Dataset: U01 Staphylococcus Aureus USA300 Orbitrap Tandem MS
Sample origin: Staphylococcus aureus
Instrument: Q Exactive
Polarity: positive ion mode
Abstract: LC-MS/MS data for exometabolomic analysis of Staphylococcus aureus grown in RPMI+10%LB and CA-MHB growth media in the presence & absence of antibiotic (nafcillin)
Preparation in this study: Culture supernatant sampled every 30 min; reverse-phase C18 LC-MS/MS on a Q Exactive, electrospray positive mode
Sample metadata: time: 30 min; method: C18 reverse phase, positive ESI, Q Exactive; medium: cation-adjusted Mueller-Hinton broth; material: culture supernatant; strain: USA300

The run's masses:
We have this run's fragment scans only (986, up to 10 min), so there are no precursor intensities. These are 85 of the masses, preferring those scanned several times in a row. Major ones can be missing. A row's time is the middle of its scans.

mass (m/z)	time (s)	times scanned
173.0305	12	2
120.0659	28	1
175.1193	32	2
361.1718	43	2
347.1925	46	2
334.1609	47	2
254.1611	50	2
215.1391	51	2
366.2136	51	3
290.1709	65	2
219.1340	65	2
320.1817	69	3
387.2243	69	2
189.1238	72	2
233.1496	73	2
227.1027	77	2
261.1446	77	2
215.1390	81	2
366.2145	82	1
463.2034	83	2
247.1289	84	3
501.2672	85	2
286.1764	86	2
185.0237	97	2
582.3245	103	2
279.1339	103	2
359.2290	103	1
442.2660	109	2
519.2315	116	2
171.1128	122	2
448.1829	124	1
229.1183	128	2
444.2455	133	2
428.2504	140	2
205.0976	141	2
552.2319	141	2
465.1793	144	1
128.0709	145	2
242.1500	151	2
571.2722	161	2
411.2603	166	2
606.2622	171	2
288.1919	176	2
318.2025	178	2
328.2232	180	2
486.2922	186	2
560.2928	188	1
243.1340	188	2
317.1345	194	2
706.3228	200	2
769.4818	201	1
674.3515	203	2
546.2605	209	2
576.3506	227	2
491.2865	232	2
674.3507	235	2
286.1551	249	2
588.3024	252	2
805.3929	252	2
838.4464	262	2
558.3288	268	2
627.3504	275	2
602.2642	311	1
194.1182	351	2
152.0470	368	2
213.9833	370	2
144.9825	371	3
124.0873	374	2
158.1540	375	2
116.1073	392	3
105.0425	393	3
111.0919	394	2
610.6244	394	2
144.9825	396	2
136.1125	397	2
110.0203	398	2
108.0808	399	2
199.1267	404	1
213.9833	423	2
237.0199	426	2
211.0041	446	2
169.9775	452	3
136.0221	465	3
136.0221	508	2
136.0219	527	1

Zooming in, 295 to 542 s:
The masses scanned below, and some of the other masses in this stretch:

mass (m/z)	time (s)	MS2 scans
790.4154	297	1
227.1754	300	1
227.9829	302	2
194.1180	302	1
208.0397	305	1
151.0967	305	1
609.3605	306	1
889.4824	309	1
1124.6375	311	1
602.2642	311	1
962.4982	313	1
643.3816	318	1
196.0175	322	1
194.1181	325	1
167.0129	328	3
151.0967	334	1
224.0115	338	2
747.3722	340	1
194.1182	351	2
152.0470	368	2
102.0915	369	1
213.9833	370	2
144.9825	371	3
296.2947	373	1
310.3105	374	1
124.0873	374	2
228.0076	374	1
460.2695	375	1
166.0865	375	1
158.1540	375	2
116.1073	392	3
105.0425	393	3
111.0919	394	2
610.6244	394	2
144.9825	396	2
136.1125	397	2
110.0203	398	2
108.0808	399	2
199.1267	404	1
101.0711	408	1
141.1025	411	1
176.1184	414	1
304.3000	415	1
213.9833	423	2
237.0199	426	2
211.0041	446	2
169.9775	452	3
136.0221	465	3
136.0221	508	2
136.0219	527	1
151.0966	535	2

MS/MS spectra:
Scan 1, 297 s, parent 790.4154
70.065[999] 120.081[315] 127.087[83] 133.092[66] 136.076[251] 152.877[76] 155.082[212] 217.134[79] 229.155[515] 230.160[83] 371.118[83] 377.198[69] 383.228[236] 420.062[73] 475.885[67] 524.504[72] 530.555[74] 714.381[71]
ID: [M+H]+ of C41H55N7O9; a weak lead is CCC(C)C(NC(=O)C1CCCN1C(=O)CNC(=O)C1CCCN1C(=O)C(Cc1ccccc1)NC(=O)C1CCCN1C(=O)C(N)Cc1ccc(O)cc1)C(=O)O or something close to it. A better scan would help confirm this. (p = 0.58).
Peaks:
- 714.381 C35H52N7O9+ (C6H4 lost)
- 371.118 C26H15N2O+
- 229.155 C11H21N2O3+
- 217.134 C13H17N2O+
- 155.082 C7H11N2O2+
- 136.076 C8H10NO+
- 127.087 C6H11N2O+
- 120.081 C8H10N+
- 70.065 C4H8N+

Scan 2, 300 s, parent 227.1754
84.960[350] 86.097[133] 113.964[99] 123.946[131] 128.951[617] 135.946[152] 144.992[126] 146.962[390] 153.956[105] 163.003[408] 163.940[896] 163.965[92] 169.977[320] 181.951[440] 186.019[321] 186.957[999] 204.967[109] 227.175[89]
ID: Tentative composition C12H23N2O2+. This spectrum alone may not be enough to confirm it. Some main peaks are unassigned, so the spectrum may be mixed.

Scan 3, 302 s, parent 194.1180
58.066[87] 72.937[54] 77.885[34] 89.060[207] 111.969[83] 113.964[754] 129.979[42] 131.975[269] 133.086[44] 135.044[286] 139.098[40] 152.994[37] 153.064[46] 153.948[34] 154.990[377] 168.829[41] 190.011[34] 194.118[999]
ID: C11H16NO2+; most likely C11H15NO2 as [M+H]+. No structure assigned.

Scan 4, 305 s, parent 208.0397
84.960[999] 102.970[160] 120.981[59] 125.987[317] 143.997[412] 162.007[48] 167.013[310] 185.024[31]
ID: Reads as calcium adduct ion (CaC7H10N3O2+). (p = 0.60)

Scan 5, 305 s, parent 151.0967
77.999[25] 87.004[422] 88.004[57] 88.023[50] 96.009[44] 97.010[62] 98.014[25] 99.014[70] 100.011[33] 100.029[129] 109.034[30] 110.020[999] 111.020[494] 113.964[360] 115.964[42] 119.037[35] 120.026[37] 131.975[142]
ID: Tentative composition C6H15O4+. Some main peaks are unassigned, so the spectrum may be mixed.

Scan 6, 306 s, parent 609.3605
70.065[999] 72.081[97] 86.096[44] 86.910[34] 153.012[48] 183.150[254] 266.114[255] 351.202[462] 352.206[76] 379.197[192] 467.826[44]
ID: C29H49N6O8+; most likely C29H48N6O8 as [M+H]+. No structure assigned. (p = 0.73).
Peaks:
- 379.197 C18H27N4O5+
- 266.114 C12H16N3O4+
- 183.150 C10H19N2O+
- 86.096 C5H12N+
- 72.081 C4H10N+
- 70.065 C4H8N+

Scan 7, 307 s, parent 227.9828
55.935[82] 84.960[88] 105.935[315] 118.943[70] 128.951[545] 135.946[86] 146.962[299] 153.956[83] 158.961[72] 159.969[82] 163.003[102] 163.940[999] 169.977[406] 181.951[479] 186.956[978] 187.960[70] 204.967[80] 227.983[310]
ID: Reads as inorganic or metal-containing ion. (p = 0.80)

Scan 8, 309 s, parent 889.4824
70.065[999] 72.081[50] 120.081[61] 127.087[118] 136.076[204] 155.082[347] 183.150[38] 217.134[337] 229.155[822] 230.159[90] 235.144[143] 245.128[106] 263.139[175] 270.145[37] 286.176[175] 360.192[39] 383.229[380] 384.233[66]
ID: [M+H]+ of C46H64N8O10; a weak lead is CCC(C)C(NC(=O)C1CCCN1C(=O)CNC(=O)C1CCCN1C(=O)C(Cc1ccccc1)NC(=O)C1CCCN1C(=O)C(Cc1ccc(O)cc1)NC(=O)C(N)C(C)C)C(=O)O or something close to it. (p = 0.52).
Chance of each structure for C46H64N8O10 [M+H]+:
- CCC(C)C(NC(=O)C1CCCN1C(=O)CNC(=O)C1CCCN1C(=O)C(Cc1ccccc1)NC(=O)C1CCCN1C(=O)C(Cc1ccc(O)cc1)NC(=O)C(N)C(C)C)C(=O)O, p=0.23
- CCC(C)C(NC(=O)C1CCCN1C(=O)CNC(=O)C1CCCN1C(=O)C(Cc1ccccc1)NC(=O)C1CCCN1C(=O)C(NC(=O)C(N)Cc1ccc(O)cc1)C(C)C)C(=O)O (in silico), p=0.03
- none of these, p=0.74
Peaks:
- 286.176 C13H24N3O4+
- 263.139 C14H19N2O3+
- 245.128 C14H17N2O2+
- 235.144 C13H19N2O2+
- 229.155 C11H21N2O3+
- 217.134 C13H17N2O+
- 155.082 C7H11N2O2+
- 136.076 C8H10NO+
- 127.087 C6H11N2O+
- 120.081 C8H10N+
- 72.081 C4H10N+
- 70.065 C4H8N+

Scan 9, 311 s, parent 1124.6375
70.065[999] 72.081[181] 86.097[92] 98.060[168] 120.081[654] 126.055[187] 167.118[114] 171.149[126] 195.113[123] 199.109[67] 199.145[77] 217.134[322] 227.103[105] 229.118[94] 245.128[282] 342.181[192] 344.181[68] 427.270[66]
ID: By mass alone: 171.149 C9H19N2O+, 167.118 C9H15N2O+, 126.055 C6H8NO2+, 120.081 C8H10N+, 98.060 C5H8NO+, 86.097 C5H12N+, 72.081 C4H10N+, 70.065 C4H8N+. No formula scored well. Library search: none.

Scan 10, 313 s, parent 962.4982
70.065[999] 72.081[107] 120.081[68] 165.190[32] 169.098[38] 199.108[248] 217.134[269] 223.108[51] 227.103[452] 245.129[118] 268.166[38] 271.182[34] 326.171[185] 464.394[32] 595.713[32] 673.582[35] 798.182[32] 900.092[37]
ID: C48H68N9O12+; most likely C48H67N9O12 as [M+H]+. No structure assigned. (p = 0.90).
Chance of each structure for C48H67N9O12 [M+H]+:
- CC(NC(=O)C(N)C(C)C)C(=O)N1CCCC1C(=O)NC(Cc1ccccc1)C(=O)N1CCCC1C(=O)NC(CCC(=O)O)C(=O)NC(C(=O)NC(Cc1ccccc1)C(=O)NCC(=O)O)C(C)C (in silico), p=0.10
- none of these, p=0.90
Peaks:
- 326.171 C15H24N3O5+
- 245.129 C14H17N2O2+
- 227.103 C10H15N2O4+
- 223.108 C11H15N2O3+
- 217.134 C13H17N2O+
- 199.108 C9H15N2O3+
- 120.081 C8H10N+
- 72.081 C4H10N+
- 70.065 C4H8N+

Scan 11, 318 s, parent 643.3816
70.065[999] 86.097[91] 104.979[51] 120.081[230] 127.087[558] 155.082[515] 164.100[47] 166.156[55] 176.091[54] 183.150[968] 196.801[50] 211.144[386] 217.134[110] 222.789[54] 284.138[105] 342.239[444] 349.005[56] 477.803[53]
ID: C33H51N6O7+; most likely C33H50N6O7 as [M+H]+. No structure assigned. (p = 0.95). Class: Polypeptides.
Chance of each structure for C33H50N6O7 [M+H]+:
- CCC(C)C(NC(=O)C(NC(=O)C1CCCN1C(=O)C(Cc1ccccc1)NC(=O)C1CCCN1C(=O)CN)C(C)CC)C(=O)O, p=0.20
- CCC(C)C(NC(=O)C1CCCN1C(=O)C(Cc1ccccc1)NC(=O)C1CCCN1C(=O)CN)C(=O)NC(CC(C)C)C(=O)O, p=0.08
- none of these, p=0.72
Peaks:
- 342.239 C17H32N3O4+
- 217.134 C13H17N2O+
- 211.144 C11H19N2O2+
- 183.150 C10H19N2O+
- 155.082 C7H11N2O2+
- 127.087 C6H11N2O+
- 120.081 C8H10N+
- 86.097 C5H12N+
- 70.065 C4H8N+

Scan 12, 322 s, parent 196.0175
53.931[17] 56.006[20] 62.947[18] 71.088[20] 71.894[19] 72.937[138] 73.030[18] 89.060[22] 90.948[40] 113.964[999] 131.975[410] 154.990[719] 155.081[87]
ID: Reads as inorganic or metal-containing ion. (p = 0.80)

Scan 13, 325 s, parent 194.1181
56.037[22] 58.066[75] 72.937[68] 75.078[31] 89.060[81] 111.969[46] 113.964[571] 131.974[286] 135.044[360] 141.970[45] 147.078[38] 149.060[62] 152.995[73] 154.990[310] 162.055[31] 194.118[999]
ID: C11H16NO2+; most likely C11H15NO2 as [M+H]+. No structure assigned.

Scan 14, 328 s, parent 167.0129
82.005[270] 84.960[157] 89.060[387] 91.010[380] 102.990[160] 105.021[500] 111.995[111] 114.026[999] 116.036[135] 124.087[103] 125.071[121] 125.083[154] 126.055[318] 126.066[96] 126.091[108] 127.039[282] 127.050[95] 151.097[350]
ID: No formula scored well. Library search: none.

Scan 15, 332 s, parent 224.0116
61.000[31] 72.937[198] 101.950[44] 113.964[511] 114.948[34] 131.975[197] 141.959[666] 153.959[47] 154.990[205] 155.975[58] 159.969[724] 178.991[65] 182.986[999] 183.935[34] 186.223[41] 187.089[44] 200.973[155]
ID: Reads as inorganic or metal-containing ion. (p = 0.80)

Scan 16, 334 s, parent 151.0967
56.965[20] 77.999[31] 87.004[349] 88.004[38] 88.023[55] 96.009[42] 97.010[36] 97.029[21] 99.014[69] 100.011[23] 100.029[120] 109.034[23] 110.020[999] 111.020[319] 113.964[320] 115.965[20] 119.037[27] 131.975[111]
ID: Tentative composition C6H15O4+. Some main peaks are unassigned, so the spectrum may be mixed.

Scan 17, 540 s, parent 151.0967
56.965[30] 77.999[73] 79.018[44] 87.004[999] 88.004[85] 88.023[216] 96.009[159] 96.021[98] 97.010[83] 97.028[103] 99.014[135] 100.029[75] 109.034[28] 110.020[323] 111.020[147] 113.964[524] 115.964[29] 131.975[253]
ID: Tentative composition C6H15O4+. Some main peaks are unassigned, so the spectrum may be mixed.

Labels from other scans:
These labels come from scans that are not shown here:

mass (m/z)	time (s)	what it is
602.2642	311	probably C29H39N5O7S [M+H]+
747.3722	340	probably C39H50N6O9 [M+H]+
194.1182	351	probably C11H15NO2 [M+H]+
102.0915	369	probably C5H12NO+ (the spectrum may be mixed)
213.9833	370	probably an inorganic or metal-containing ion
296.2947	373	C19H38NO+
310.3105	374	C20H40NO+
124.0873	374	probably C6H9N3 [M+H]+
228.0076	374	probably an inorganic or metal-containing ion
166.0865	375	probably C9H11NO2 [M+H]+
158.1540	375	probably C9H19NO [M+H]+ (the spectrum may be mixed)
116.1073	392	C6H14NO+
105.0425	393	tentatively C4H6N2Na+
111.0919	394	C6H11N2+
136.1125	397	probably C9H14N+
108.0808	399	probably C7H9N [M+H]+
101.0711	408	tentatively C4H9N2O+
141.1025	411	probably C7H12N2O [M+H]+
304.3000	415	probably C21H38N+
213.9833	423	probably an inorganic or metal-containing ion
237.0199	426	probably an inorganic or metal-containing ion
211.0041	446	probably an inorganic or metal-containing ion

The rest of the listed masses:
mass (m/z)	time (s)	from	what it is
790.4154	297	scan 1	tentatively CCC(C)C(NC(=O)C1CCCN1C(=O)CNC(=O)C1CCCN1C(=O)C(Cc1ccccc1)NC(=O)C1CCCN1C(=O)C(N)Cc1ccc(O)cc1)C(=O)O or an isomer, C41H55N7O9 [M+H]+
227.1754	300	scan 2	tentatively C12H23N2O2+ (the spectrum may be mixed)
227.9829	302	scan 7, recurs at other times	probably an inorganic or metal-containing ion (perhaps background, or a peak's tail)
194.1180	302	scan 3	probably C11H15NO2 [M+H]+
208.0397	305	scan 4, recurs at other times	probably a calcium adduct ion (perhaps background, or a peak's tail)
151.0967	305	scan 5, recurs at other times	tentatively C6H15O4+ (the spectrum may be mixed) (perhaps background, or a peak's tail)
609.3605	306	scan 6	probably C29H48N6O8 [M+H]+
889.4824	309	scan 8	tentatively CCC(C)C(NC(=O)C1CCCN1C(=O)CNC(=O)C1CCCN1C(=O)C(Cc1ccccc1)NC(=O)C1CCCN1C(=O)C(Cc1ccc(O)cc1)NC(=O)C(N)C(C)C)C(=O)O or an isomer, C46H64N8O10 [M+H]+
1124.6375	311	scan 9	unknown
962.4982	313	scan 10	probably C48H67N9O12 [M+H]+
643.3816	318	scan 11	probably C33H50N6O7 [M+H]+
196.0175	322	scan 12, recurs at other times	probably an inorganic or metal-containing ion (perhaps background, or a peak's tail)
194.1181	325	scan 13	probably C11H15NO2 [M+H]+
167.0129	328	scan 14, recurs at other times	unknown (perhaps background, or a peak's tail)
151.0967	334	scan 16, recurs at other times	tentatively C6H15O4+ (the spectrum may be mixed) (perhaps background, or a peak's tail)
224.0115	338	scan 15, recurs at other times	probably an inorganic or metal-containing ion (perhaps background, or a peak's tail)
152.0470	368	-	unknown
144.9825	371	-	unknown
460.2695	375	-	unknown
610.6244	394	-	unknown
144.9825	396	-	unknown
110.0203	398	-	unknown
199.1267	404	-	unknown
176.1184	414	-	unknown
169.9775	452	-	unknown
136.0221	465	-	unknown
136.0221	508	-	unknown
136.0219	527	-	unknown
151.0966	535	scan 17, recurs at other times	tentatively C6H15O4+ (the spectrum may be mixed) (perhaps background, or a peak's tail)